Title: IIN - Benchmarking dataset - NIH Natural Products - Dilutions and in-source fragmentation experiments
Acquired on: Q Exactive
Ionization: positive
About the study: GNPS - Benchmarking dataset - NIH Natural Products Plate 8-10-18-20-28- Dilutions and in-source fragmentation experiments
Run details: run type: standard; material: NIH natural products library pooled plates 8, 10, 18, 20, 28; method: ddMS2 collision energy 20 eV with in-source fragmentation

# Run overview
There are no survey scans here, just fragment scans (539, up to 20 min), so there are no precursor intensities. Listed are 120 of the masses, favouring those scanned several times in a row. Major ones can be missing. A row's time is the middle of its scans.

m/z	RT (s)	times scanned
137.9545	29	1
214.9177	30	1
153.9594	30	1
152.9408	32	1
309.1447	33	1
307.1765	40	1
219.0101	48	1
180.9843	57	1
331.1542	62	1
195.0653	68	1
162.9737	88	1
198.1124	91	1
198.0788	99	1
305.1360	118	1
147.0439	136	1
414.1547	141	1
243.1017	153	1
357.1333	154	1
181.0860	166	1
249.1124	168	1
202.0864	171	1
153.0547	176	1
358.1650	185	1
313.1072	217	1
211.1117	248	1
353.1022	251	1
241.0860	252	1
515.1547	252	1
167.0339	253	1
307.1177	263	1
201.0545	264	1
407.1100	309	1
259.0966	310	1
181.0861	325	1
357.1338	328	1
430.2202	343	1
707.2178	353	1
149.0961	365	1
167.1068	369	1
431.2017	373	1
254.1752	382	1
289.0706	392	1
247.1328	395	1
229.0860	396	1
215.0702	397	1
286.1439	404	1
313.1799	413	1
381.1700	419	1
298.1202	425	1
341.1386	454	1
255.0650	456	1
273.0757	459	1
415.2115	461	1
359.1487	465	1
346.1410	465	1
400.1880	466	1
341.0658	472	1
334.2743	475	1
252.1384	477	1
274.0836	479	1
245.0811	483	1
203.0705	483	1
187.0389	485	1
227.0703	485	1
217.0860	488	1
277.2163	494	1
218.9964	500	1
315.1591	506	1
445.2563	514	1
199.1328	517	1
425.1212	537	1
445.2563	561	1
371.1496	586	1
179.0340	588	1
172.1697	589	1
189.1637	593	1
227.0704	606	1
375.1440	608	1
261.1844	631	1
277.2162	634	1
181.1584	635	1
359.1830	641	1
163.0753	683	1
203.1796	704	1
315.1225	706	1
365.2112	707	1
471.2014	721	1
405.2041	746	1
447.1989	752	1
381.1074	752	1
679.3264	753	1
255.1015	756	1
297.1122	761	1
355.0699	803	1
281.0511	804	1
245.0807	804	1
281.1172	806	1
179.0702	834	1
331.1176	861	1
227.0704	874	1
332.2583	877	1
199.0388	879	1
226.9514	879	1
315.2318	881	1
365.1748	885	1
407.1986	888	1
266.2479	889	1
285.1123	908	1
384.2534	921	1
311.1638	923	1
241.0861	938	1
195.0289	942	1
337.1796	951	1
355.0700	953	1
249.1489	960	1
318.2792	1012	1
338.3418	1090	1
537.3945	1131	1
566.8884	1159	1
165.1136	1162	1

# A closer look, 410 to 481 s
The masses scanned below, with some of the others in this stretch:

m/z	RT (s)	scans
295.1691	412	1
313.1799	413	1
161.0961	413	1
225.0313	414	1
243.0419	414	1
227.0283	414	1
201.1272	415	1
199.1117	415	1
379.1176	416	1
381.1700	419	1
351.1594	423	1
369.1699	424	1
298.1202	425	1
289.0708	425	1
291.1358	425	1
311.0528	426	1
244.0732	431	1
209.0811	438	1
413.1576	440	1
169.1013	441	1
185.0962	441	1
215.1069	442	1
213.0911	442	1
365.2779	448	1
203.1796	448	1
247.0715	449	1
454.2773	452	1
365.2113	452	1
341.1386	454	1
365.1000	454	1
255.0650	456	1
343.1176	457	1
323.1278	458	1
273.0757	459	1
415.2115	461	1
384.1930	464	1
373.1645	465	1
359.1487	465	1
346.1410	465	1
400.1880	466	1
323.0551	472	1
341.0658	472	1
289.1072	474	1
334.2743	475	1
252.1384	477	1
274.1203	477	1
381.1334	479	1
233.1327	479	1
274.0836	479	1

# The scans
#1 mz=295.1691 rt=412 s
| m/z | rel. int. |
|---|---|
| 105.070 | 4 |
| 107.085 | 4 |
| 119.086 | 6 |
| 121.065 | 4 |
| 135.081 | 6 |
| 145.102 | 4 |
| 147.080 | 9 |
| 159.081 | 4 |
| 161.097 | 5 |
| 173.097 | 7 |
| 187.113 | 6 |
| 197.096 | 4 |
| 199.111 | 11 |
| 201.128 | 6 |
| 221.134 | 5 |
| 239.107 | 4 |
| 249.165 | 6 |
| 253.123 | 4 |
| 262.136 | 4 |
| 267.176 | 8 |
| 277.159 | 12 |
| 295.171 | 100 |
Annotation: Ion formula C20H23O2+; adduct and structure open.
Peaks: 105.070 C8H9+; 107.085 C8H11+; 119.086 C9H11+; 121.065 C8H9O+; 135.081 C9H11O+; 145.102 C11H13+; 147.080 C10H11O+; 159.081 C11H11O+; 161.097 C11H13O+; 173.097 C12H13O+; 197.096 C14H13O+ loss of C6H10O; 199.111 C14H15O+ loss of C6H8O; 201.128 C14H17O+ loss of C6H6O; 239.107 C16H15O2+ loss of C4H8; 253.123 C17H17O2+ loss of C3H6; 262.136 C19H18O+•; 277.159 C20H21O+ loss of H2O; 295.171 C20H23O2+ precursor

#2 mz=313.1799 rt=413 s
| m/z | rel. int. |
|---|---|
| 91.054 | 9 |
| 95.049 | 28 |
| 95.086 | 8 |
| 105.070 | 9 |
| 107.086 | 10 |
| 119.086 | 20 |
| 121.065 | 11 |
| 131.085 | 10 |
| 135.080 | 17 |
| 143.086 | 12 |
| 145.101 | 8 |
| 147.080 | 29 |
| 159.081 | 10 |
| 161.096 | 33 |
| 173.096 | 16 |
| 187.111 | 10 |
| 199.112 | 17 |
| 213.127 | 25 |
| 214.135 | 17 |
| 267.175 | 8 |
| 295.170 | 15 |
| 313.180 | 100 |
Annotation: Ion formula C20H25O3+; adduct and structure open.
Peaks: 91.054 C7H7+; 95.049 C6H7O+; 95.086 C7H11+; 105.070 C8H9+; 107.086 C8H11+; 119.086 C9H11+; 121.065 C8H9O+; 131.085 C10H11+; 135.080 C9H11O+; 143.086 C11H11+; 145.101 C11H13+; 147.080 C10H11O+; 159.081 C11H11O+; 161.096 C11H13O+; 173.096 C12H13O+; 187.111 C13H15O+; 199.112 C14H15O+; 213.127 C15H17O+; 214.135 C15H18O+•; 267.175 C19H23O+ loss of CH2O2; 295.170 C20H23O2+ loss of H2O; 313.180 C20H25O3+ precursor

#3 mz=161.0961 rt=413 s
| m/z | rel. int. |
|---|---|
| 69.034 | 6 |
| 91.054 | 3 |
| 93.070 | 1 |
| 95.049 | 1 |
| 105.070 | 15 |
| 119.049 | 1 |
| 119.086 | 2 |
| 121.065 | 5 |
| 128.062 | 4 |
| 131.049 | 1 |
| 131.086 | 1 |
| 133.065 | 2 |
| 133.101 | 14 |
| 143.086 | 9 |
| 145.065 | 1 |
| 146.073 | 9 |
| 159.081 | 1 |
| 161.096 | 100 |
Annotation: Ion formula C11H13O+; adduct and structure open.
Peaks: 69.034 C4H5O+ loss of C7H8; 91.054 C7H7+ loss of C4H6O; 93.070 C7H9+ loss of C4H4O; 95.049 C6H7O+ loss of C5H6; 105.070 C8H9+ loss of C3H4O; 119.049 C8H7O+ loss of C3H6; 119.086 C9H11+ loss of C2H2O; 121.065 C8H9O+ loss of C3H4; 128.062 C10H8+•; 131.049 C9H7O+ loss of C2H6; 131.086 C10H11+ loss of CH2O; 133.065 C9H9O+ loss of C2H4; 133.101 C10H13+ loss of CO; 143.086 C11H11+ loss of H2O; 145.065 C10H9O+ loss of CH4; 146.073 C10H10O+•; 161.096 C11H13O+ precursor

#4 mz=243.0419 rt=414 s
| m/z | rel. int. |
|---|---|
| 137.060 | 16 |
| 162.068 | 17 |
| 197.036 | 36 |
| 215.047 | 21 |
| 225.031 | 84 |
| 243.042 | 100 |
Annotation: Likely formula C11H11ClO4 ([M+H]+, ion C11H12ClO4+). Likely class: Benzopyrans.
Peaks: 137.060 C8H9O2+; 162.068 C10H10O2+•; 197.036 C10H10ClO2+ loss of CH2O2; 215.047 C10H12ClO3+ loss of CO; 225.031 C11H10ClO3+ loss of H2O; 243.042 C11H12ClO4+ precursor

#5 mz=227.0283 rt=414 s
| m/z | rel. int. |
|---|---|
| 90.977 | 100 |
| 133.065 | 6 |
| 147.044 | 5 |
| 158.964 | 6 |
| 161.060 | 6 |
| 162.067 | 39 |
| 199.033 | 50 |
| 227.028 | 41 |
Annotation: Ion formula C11H10ClO3+; adduct and structure open. What was isolated is the M+2 isotope of that ion.

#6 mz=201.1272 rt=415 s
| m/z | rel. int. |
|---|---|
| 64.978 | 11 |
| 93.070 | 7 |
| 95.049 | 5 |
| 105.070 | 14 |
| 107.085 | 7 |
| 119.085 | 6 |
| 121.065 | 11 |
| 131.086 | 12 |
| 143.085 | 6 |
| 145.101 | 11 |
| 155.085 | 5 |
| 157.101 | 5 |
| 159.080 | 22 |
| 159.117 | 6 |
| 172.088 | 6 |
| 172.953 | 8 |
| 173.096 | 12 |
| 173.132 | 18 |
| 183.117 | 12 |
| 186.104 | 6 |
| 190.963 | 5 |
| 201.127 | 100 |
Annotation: Ion formula C14H17O+; adduct and structure open.
Peaks: 93.070 C7H9+; 95.049 C6H7O+; 105.070 C8H9+ loss of C6H8O; 107.085 C8H11+ loss of C6H6O; 119.085 C9H11+ loss of C5H6O; 121.065 C8H9O+ loss of C6H8; 131.086 C10H11+ loss of C4H6O; 143.085 C11H11+ loss of C3H6O; 145.101 C11H13+ loss of C3H4O; 155.085 C12H11+ loss of C2H6O; 157.101 C12H13+ loss of C2H4O; 159.080 C11H11O+ loss of C3H6; 159.117 C12H15+ loss of C2H2O; 172.088 C12H12O+•; 173.096 C12H13O+ loss of C2H4; 173.132 C13H17+ loss of CO; 183.117 C14H15+ loss of H2O; 186.104 C13H14O+•; 201.127 C14H17O+ precursor

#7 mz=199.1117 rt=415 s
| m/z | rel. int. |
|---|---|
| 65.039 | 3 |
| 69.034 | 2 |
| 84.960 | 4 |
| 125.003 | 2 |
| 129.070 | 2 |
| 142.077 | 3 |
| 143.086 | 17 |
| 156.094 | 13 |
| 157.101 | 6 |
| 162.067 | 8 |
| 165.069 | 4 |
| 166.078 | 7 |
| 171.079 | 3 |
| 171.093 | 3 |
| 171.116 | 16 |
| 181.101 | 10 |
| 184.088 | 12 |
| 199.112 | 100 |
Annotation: Ion formula C14H15O+; adduct and structure open.
Peaks: 65.039 C5H5+; 69.034 C4H5O+; 129.070 C10H9+ loss of C4H6O; 142.077 C11H10+•; 143.086 C11H11+ loss of C3H4O; 156.094 C12H12+•; 157.101 C12H13+ loss of C2H2O; 166.078 C13H10+•; 171.116 C13H15+ loss of CO; 181.101 C14H13+ loss of H2O; 184.088 C13H12O+•; 199.112 C14H15O+ precursor

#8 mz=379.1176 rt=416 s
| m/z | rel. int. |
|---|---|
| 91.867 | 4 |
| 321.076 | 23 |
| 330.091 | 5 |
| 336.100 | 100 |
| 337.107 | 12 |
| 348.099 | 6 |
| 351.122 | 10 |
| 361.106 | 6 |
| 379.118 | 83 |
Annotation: Ion formula C22H19O6+; adduct and structure open.
Peaks: 321.076 C19H13O5+ loss of C3H6O; 336.100 C20H16O5+•; 337.107 C20H17O5+ loss of C2H2O; 351.122 C21H19O5+ loss of CO; 379.118 C22H19O6+ precursor

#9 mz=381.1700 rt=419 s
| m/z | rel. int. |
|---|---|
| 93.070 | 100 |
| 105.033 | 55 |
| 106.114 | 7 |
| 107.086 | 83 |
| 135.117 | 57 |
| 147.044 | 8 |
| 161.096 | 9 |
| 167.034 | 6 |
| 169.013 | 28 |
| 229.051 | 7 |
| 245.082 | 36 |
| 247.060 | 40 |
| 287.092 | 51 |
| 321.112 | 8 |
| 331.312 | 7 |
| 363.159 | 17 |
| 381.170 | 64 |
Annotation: Ion formula C23H25O5+; adduct and structure open. Likely class: Benzene and substituted derivatives.
Peaks: 93.070 C7H9+; 105.033 C7H5O+; 107.086 C8H11+; 135.117 C10H15+; 147.044 C9H7O2+; 161.096 C11H13O+; 167.034 C8H7O4+; 169.013 C7H5O5+; 229.051 C13H9O4+; 245.082 C14H13O4+; 247.060 C13H11O5+; 287.092 C16H15O5+ loss of C7H10; 321.112 C20H17O4+ loss of C3H8O; 363.159 C23H23O4+ loss of H2O; 381.170 C23H25O5+ precursor

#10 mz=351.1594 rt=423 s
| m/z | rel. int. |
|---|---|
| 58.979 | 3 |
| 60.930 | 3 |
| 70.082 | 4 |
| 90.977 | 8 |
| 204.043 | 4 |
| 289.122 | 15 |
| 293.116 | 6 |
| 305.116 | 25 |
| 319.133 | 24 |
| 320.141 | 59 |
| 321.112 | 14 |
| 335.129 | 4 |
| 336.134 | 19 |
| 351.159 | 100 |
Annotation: Ion formula C22H23O4+; adduct and structure open.
Peaks: 289.122 C20H17O2+ loss of C2H6O2; 293.116 C19H17O3+ loss of C3H6O; 305.116 C20H17O3+ loss of C2H6O; 319.133 C21H19O3+ loss of CH4O; 320.141 C21H20O3+•; 321.112 C20H17O4+ loss of C2H6; 335.129 C21H19O4+ loss of CH4; 351.159 C22H23O4+ precursor

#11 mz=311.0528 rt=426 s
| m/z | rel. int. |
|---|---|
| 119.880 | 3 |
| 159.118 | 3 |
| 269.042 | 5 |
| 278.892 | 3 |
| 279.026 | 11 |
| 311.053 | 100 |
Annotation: Likely formula C15H12O6 ([M+Na]+, ion C15H12NaO6+).
Peaks: 269.042 C13H10NaO5+ loss of C2H2O; 279.026 C14H8NaO5+ loss of CH4O; 311.053 C15H12NaO6+ precursor

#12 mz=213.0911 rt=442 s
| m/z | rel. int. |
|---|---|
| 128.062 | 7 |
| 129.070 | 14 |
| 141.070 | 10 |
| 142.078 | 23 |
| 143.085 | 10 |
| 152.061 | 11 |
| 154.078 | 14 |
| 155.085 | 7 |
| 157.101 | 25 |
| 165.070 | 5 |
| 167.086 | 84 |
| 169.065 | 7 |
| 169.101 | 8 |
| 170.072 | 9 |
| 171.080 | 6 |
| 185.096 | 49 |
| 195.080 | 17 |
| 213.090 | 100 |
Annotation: Ion formula C14H13O2+; adduct and structure open.
Peaks: 129.070 C10H9+ loss of C4H4O2; 141.070 C11H9+ loss of C3H4O2; 142.078 C11H10+•; 143.085 C11H11+ loss of C3H2O2; 152.061 C12H8+•; 154.078 C12H10+•; 155.085 C12H11+ loss of C2H2O2; 157.101 C12H13+ loss of C2O2; 165.070 C13H9+ loss of CH4O2; 167.086 C13H11+ loss of CH2O2; 169.065 C12H9O+ loss of C2H4O; 169.101 C13H13+ loss of CO2; 170.072 C12H10O+•; 171.080 C12H11O+ loss of C2H2O; 185.096 C13H13O+ loss of CO; 195.080 C14H11O+ loss of H2O; 213.090 C14H13O2+ precursor

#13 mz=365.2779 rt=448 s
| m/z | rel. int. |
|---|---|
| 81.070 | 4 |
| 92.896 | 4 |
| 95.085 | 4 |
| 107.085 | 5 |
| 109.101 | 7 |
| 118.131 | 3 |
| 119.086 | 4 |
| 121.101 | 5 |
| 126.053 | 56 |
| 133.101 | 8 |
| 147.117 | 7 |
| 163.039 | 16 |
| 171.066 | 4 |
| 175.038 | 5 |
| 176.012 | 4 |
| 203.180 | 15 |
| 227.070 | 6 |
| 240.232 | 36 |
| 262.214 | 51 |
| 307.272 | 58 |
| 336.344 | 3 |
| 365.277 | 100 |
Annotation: Likely Lauramidopropyl betaine, CCCCCCCCCCCC(=O)NCCC[N+](C)(C)CC(=O)[O-] or a close isomer (C19H38N2O3, [M+Na]+). Likely class: Carboxylic acids and derivatives.
Peaks: 81.070 C6H9+; 95.085 C7H11+; 107.085 C8H11+; 109.101 C8H13+; 119.086 C9H11+; 121.101 C9H13+; 126.053 C4H9NNaO2+; 133.101 C10H13+; 147.117 C11H15+; 240.232 C15H30NO+; 262.214 C15H29NNaO+; 307.272 C17H36N2NaO+ loss of C2H2O2; 365.277 C19H38N2NaO3+ precursor

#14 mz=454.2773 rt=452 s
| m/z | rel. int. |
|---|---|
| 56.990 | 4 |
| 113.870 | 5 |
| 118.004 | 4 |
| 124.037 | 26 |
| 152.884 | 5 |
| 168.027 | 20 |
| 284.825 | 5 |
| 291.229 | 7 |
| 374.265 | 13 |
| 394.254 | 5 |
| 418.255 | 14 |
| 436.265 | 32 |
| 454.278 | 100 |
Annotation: Ion formula C22H41NNaO7+; adduct and structure open.

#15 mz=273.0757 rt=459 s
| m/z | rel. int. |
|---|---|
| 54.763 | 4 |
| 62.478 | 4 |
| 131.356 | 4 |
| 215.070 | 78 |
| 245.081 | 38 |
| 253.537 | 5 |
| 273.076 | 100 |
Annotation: Likely formula C15H12O5 ([M+H]+, ion C15H13O5+). Likely class: Kavalactones.
Peaks: 215.070 C13H11O3+ loss of C2H2O2; 245.081 C14H13O4+ loss of CO; 273.076 C15H13O5+ precursor
Candidates for C15H12O5 [M+H]+, with the chance of each: COc1cc(C=Cc2ccc3c(c2)OCO3)oc(=O)c1 (18%); not listed (82%)

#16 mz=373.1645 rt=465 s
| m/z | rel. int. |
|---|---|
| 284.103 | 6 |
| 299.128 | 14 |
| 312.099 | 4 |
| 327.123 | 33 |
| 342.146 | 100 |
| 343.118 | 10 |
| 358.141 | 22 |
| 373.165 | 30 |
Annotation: Tentative composition C21H25O6+. Possibly formed in the source.
Peaks: 299.128 C18H19O4+ loss of C3H6O2; 327.123 C19H19O5+ loss of C2H6O; 342.146 C20H22O5+•; 343.118 C19H19O6+ loss of C2H6; 358.141 C20H22O6+•; 373.165 C21H25O6+ precursor

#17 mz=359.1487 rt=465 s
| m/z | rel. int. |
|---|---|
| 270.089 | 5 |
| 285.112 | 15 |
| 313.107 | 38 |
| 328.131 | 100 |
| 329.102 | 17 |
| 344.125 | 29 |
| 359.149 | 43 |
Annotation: Ion formula C20H23O6+; adduct and structure open.
Peaks: 285.112 C17H17O4+ loss of C3H6O2; 313.107 C18H17O5+ loss of C2H6O; 328.131 C19H20O5+•; 329.102 C18H17O6+ loss of C2H6; 344.125 C19H20O6+•; 359.149 C20H23O6+ precursor
Candidates for C20H22O6 [M+H]+, with the chance of each: 1,2,3,6,7,8-hexamethoxyanthracene, COc1cc2cc3cc(OC)c(OC)c(OC)c3cc2c(OC)c1OC (9%); COc1cc2c(ccc3cc(OC)c(OC)c(OC)c32)c(OC)c1OC (in silico) (7%); 1,2,3,6,7,8-hexamethoxyphenanthrene, COc1cc2c(ccc3c(OC)c(OC)c(OC)cc32)c(OC)c1OC (7%); 2,3,4,5,6,7-hexamethoxyphenanthrene, COc1cc2ccc3cc(OC)c(OC)c(OC)c3c2c(OC)c1OC (4%); not listed (73%)

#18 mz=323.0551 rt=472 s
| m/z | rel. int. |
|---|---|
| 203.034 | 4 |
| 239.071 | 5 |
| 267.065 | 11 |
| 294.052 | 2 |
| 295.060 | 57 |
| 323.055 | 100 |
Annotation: Ion formula C18H11O6+; adduct and structure open.
Peaks: 203.034 C11H7O4+; 239.071 C15H11O3+ loss of C3O3; 267.065 C16H11O4+ loss of C2O2; 295.060 C17H11O5+ loss of CO; 323.055 C18H11O6+ precursor

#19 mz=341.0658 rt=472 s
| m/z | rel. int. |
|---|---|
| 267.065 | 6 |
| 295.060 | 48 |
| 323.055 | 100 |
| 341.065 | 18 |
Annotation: Likely formula C18H12O7 ([M+H]+, ion C18H13O7+). Likely class: Benzopyrans.
Peaks: 267.065 C16H11O4+ loss of C2H2O3; 295.060 C17H11O5+ loss of CH2O2; 323.055 C18H11O6+ loss of H2O; 341.065 C18H13O7+ precursor
Candidates for C18H12O7 [M+H]+, with the chance of each: Austocystin I, COc1c2c(cc3oc4cccc(O)c4c(=O)c13)OC1OC=CC21O (7%); O=C1C=C(O)Cc2c1c(O)c1c(O)c3c(cc1c2O)OC1OC=CC31 (5%); COc1c2c(cc3c(=O)c4cccc(O)c4oc13)OC1OC=CC21O (4%); not listed (84%)

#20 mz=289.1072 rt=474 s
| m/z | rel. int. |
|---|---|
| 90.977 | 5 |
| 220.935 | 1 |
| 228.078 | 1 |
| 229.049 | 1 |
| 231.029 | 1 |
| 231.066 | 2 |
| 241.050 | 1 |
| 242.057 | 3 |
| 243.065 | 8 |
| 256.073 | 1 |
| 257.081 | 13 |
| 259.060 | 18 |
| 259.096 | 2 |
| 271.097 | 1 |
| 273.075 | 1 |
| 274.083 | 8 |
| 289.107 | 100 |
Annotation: [M+H]+ of 5,10-dimethoxy-2,2-dimethylpyrano[3,2-g]chromen-8-one (C16H16O5); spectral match. COc1c2c(c(OC)c3oc(=O)ccc13)OC(C)(C)C=C2. (Phenylpropanoids and polyketides / Coumarins and derivatives).
Peaks: 231.066 C13H11O4+ loss of C3H6O; 241.050 C14H9O4+; 242.057 C14H10O4+•; 243.065 C14H11O4+ loss of C2H6O; 257.081 C15H13O4+ loss of CH4O; 259.060 C14H11O5+ loss of C2H6; 259.096 C15H15O4+ loss of CH2O; 271.097 C16H15O4+ loss of H2O; 273.075 C15H13O5+ loss of CH4; 274.083 C15H14O5+•; 289.107 C16H17O5+ precursor

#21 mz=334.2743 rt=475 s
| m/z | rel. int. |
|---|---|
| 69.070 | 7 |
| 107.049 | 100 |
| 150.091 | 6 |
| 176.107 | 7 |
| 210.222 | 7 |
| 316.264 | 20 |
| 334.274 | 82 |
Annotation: Level 2: 4-[(E)-3-Hydroxy-8,10-dimethyl-2-(methylamino)dodec-6-enyl]phenol | C21H35NO2 | [M+H]+ | CCC(C)CC(C)C=CCCC(O)C(Cc1ccc(O)cc1)NC Chain, branch and double-bond positions are not determined. (Benzene and substituted derivatives).
Peaks: 69.070 C5H9+; 107.049 C7H7O+; 150.091 C9H12NO+; 176.107 C11H14NO+; 210.222 C14H28N+; 316.264 C21H34NO+ loss of H2O; 334.274 C21H36NO2+ precursor

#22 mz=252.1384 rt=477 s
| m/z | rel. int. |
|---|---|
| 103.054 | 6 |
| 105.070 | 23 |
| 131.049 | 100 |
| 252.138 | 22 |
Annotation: Ion formula C17H18NO+; adduct and structure open. Likely class: Cinnamic acids and derivatives.
Peaks: 103.054 C8H7+; 105.070 C8H9+; 131.049 C9H7O+; 252.138 C17H18NO+ precursor

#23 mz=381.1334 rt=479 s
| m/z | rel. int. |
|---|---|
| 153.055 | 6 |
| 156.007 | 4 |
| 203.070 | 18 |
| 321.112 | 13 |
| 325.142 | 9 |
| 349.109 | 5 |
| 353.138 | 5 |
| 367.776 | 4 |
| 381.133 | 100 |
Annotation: Ion formula C22H21O6+; adduct and structure open.
Peaks: 153.055 C8H9O3+; 203.070 C12H11O3+; 321.112 C20H17O4+ loss of C2H4O2; 353.138 C21H21O5+ loss of CO; 381.133 C22H21O6+ precursor
Candidates for C22H20O6 [M+H]+, with the chance of each: COc1cc2c(cc1O)OCC1Oc3c(ccc4c3C=CC(C)(C)O4)C(=O)C21 (8%); C=C(C)C1Cc2c(ccc3c2OC2COc4cc(OC)c(O)cc4C2C3=O)O1 (8%); COc1cc2c(cc1O)C1C(=O)c3ccc4c(c3OC1CO2)C=CC(C)(C)O4 (4%); C=C(C)C1Cc2c(ccc3c2OC2COc4cc(O)c(OC)cc4C2C3=O)O1 (in silico) (3%); not listed (77%)

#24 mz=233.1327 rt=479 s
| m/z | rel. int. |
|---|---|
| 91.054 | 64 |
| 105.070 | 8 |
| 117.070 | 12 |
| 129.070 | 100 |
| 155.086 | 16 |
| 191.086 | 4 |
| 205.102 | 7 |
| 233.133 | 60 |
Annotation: Ion formula C18H17+; adduct and structure open.
Peaks: 91.054 C7H7+; 105.070 C8H9+; 117.070 C9H9+; 129.070 C10H9+; 155.086 C12H11+ loss of C6H6; 191.086 C15H11+ loss of C3H6; 205.102 C16H13+ loss of C2H4; 233.133 C18H17+ precursor

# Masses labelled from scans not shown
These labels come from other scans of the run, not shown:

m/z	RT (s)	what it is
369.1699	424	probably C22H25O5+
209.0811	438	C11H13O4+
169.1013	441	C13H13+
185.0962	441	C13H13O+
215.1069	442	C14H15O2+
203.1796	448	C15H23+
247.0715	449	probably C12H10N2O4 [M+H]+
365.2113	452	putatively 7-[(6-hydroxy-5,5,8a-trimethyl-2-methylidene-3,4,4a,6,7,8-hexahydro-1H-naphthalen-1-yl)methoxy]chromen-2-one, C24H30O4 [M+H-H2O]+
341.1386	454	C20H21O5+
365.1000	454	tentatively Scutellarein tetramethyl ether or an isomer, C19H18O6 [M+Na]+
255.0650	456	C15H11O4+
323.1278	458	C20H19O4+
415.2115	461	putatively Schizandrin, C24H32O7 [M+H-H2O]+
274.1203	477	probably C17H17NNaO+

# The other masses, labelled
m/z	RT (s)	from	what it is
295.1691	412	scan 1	C20H23O2+
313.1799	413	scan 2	C20H25O3+
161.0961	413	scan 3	C11H13O+
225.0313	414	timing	probably [M+H-H2O]+ of the molecule that gives 243.0419 (C11H11ClO4)
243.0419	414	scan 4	probably C11H11ClO4 [M+H]+
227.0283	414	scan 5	perhaps an isotope peak of C11H10ClO3+
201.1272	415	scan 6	C14H17O+
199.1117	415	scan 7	C14H15O+
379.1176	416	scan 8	C22H19O6+
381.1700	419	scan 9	C23H25O5+
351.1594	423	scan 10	C22H23O4+
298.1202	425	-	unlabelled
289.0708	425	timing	probably [M+H]+ of the molecule that gives 311.0528 (C15H12O6)
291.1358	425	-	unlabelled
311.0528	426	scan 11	probably C15H12O6 [M+Na]+
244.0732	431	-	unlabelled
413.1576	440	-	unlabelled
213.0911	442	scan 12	C14H13O2+
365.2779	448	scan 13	likely Lauramidopropyl betaine or an isomer, C19H38N2O3 [M+Na]+, usually a lab contaminant
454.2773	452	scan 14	probably C22H41NNaO7+
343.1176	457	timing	probably [M+H]+ of the molecule that gives 365.1000 (tentatively Scutellarein tetramethyl ether or an isomer)
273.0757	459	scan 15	probably C15H12O5 [M+H]+
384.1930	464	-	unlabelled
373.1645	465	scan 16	tentatively C21H25O6+
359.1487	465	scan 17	C20H23O6+
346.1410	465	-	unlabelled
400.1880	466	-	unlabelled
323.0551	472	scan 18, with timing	probably [M+H-H2O]+ of the molecule that gives 341.0658 (C18H12O7)
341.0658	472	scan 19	probably C18H12O7 [M+H]+
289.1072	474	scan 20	putatively 5,10-dimethoxy-2,2-dimethylpyrano[3,2-g]chromen-8-one, C16H16O5 [M+H]+
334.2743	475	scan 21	putatively 4-[(E)-3-Hydroxy-8,10-dimethyl-2-(methylamino)dodec-6-enyl]phenol or an isomer, C21H35NO2 [M+H]+
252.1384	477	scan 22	C17H18NO+
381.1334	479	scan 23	C22H21O6+
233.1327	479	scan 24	C18H17+
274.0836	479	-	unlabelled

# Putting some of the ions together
- At 414 s, 2 masses probably come from one molecule, C11H11ClO4: 243.0419 [M+H]+ and 225.0313 [M+H-H2O]+.
- At 426 s, 2 masses probably come from one molecule, C15H12O6: 311.0528 [M+Na]+ and 289.0708 [M+H]+.
- At 454 s, 2 masses probably come from one molecule, tentatively Scutellarein tetramethyl ether or an isomer (C19H18O6): 365.1000 [M+Na]+ and 343.1176 [M+H]+.
- At 472 s, 2 masses probably come from one molecule, C18H12O7: 341.0658 [M+H]+ and 323.0551 [M+H-H2O]+.